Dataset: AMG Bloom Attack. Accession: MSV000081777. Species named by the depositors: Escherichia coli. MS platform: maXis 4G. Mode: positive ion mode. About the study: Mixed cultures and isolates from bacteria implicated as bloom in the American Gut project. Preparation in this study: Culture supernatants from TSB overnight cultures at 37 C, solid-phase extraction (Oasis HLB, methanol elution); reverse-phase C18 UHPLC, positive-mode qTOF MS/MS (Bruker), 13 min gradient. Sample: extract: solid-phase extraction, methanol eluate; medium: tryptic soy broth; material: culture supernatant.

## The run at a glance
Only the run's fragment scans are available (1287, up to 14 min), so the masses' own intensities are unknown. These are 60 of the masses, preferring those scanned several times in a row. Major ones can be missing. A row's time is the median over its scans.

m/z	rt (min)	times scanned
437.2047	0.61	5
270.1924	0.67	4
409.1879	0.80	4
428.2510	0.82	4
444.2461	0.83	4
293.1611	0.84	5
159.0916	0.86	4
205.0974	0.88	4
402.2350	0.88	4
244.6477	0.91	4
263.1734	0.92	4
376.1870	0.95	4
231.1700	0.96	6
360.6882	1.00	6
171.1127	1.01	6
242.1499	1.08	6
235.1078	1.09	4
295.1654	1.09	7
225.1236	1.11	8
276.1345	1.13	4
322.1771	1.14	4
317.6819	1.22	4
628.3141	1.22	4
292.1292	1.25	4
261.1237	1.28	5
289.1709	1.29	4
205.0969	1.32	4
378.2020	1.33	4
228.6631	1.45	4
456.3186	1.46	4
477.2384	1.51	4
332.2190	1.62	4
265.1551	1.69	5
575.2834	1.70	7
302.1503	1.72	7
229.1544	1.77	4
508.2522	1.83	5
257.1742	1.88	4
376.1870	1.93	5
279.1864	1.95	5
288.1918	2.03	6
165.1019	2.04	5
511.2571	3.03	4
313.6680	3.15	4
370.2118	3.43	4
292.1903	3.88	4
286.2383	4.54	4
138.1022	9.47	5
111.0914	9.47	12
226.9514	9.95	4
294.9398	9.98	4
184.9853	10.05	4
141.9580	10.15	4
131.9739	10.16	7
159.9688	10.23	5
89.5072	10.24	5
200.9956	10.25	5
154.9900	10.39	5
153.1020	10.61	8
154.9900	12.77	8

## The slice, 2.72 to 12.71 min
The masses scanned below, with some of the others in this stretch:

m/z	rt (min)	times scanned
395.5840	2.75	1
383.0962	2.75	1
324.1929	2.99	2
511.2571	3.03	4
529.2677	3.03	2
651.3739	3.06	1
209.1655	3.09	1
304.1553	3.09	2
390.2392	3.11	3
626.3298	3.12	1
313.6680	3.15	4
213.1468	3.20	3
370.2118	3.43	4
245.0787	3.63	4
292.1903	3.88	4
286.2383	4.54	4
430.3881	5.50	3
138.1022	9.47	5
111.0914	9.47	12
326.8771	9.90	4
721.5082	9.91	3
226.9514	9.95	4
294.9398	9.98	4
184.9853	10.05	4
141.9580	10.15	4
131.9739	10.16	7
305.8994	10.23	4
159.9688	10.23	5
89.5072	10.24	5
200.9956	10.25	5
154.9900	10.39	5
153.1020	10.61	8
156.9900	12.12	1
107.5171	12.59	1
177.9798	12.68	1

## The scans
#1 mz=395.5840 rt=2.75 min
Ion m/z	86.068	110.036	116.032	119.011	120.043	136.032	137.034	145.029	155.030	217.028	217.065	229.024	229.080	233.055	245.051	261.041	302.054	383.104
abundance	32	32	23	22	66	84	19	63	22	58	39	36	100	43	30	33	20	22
By mass alone: 116.032 C4H6NO3+. No formula scored well. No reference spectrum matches.

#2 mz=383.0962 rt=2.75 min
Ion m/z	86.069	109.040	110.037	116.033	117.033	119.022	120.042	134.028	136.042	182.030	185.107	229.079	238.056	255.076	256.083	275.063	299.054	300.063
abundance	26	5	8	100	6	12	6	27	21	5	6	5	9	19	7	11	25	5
By mass alone: 116.033 C4H6NO3+. Tentative formulas, best first: C18H18ClF2N2O3+, score 0.34. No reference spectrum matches.

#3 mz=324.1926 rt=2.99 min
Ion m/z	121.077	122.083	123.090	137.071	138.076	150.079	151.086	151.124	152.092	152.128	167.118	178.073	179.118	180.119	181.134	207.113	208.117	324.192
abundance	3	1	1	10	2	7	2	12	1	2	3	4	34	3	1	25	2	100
Likely formula C16H25N3O4 ([M+H]+, ion C16H26N3O4+). Class: Carboxylic acids and derivatives.
Peaks:
121.077 C7H9N2+
137.071 C7H9N2O+
151.086 C8H11N2O+
151.124 C9H15N2+
167.118 C9H15N2O+
179.118 C10H15N2O+
207.113 C11H15N2O2+
324.192 C16H26N3O4+ precursor

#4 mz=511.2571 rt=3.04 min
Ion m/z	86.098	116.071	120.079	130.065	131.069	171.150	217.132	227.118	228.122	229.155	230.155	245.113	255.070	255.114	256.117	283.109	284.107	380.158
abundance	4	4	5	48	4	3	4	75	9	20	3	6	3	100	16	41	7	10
Likely formula C27H34N4O6 ([M+H]+, ion C27H35N4O6+).
Peaks:
116.071 C5H10NO2+
120.079 C8H10N+
130.065 C9H8N+
217.132 C13H17N2O+
227.118 C14H15N2O+
229.155 C11H21N2O3+
245.113 C10H17N2O5+
283.109 C16H15N2O3+
380.158 C21H22N3O4+

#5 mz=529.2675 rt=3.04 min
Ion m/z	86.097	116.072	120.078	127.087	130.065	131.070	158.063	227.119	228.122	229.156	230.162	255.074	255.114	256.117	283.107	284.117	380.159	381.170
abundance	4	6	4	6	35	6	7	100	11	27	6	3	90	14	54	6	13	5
Ion formula C27H37N4O7+; adduct and structure open. This ion alone may not settle the call.
Peaks:
86.097 C5H12N+
116.072 C5H10NO2+
127.087 C6H11N2O+
130.065 C9H8N+
227.119 C14H15N2O+
283.107 C16H15N2O3+
284.117 C19H14N3+
380.159 C21H22N3O4+

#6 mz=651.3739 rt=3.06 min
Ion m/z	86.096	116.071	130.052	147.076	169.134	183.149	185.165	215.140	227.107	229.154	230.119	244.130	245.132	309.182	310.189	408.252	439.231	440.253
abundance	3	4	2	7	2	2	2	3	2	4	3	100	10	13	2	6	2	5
Likely formula C31H50N6O9 ([M+H]+, ion C31H51N6O9+).
Peaks:
147.076 C5H11N2O3+
229.154 C11H21N2O3+

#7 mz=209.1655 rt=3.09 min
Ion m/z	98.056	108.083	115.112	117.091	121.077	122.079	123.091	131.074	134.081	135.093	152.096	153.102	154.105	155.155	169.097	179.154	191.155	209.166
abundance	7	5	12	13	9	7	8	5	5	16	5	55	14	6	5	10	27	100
Likely formula C12H20N2O ([M+H]+, ion C12H21N2O+).
Peaks:
115.112 C7H15O+ loss of C5H6N2
121.077 C7H9N2+ loss of C5H12O
123.091 C7H11N2+ loss of C5H10O
135.093 C8H11N2+ loss of C4H10O
153.102 C8H13N2O+ loss of C4H8
155.155 C9H19N2+ loss of C3H2O
179.154 C11H19N2+ loss of CH2O
191.155 C12H19N2+ loss of H2O
209.166 C12H21N2O+ precursor
Chance of each structure for C12H20N2O [M+H]+:
[4-[butyl(methyl)amino]-6-methyl-3-pyridinyl]methanol, CCCCN(C)c1cc(C)ncc1CO (9%)
Cc1cc(N(C)CC(C)C)c(CO)cn1 (9%)
other (82%)

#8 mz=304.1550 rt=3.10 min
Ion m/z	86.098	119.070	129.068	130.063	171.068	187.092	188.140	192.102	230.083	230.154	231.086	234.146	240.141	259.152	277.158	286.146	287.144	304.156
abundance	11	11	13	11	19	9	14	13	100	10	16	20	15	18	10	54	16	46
Likely formula C17H21NO4 ([M+H]+, ion C17H22NO4+).
Peaks:
119.070 C5H11O3+
129.068 C10H9+
192.102 C11H14NO2+
230.083 C13H12NO3+ loss of C4H10O
230.154 C15H20NO+ loss of C2H2O3
234.146 C14H20NO2+ loss of C3H2O2
286.146 C17H20NO3+ loss of H2O
304.156 C17H22NO4+ precursor

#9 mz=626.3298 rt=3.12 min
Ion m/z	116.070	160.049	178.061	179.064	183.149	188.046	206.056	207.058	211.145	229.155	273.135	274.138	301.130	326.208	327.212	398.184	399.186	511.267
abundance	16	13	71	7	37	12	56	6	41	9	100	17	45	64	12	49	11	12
Likely formula C31H43N7O7 ([M+H]+, ion C31H44N7O7+). Class: Carboxylic acids and derivatives.
Peaks:
116.070 C5H10NO2+
160.049 C8H6N3O+
178.061 C8H8N3O2+
183.149 C10H19N2O+
188.046 C9H6N3O2+
206.056 C9H8N3O3+
211.145 C11H19N2O2+
229.155 C11H21N2O3+
398.184 C20H24N5O4+

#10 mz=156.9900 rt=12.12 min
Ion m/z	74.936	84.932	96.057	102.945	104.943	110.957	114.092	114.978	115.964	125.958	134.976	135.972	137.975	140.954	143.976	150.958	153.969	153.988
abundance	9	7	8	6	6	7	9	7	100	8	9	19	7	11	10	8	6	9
Likely inorganic or metal-containing ion. A better scan would help confirm this.

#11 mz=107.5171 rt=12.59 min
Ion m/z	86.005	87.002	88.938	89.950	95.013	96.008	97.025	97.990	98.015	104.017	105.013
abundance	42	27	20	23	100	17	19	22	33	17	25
No formula scored well. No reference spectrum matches.

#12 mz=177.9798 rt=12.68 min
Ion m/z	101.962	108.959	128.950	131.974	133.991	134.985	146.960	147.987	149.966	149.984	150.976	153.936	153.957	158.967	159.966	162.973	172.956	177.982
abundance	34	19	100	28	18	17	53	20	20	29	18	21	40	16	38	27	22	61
Neutral losses: CO to 149.984, CO2 to 133.991, CH2O2 to 131.974. No formula scored well. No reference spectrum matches.

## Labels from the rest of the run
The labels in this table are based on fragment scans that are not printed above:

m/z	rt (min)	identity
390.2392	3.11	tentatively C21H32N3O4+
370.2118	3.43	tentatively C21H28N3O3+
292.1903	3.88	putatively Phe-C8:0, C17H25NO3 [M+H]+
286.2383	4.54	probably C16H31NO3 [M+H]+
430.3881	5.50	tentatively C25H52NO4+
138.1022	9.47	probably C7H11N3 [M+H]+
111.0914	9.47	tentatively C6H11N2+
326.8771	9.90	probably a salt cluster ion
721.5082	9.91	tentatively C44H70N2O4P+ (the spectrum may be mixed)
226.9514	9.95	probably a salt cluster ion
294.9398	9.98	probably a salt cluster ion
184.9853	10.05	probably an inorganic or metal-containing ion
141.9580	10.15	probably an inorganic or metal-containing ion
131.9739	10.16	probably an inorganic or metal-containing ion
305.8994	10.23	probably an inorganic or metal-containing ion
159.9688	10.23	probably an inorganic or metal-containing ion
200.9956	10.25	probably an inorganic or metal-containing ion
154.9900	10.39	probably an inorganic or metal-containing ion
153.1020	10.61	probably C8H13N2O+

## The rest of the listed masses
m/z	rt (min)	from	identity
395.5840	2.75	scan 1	unknown
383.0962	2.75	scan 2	unknown
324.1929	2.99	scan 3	probably C16H25N3O4 [M+H]+
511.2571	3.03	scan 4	probably C27H34N4O6 [M+H]+
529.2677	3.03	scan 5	probably C27H37N4O7+
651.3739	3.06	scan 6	probably C31H50N6O9 [M+H]+
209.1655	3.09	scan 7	probably C12H20N2O [M+H]+
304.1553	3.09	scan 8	probably C17H21NO4 [M+H]+
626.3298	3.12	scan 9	probably C31H43N7O7 [M+H]+
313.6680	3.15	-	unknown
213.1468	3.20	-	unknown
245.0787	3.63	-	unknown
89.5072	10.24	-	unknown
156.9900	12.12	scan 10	probably an inorganic or metal-containing ion
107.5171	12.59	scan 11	unknown
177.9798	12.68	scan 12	unknown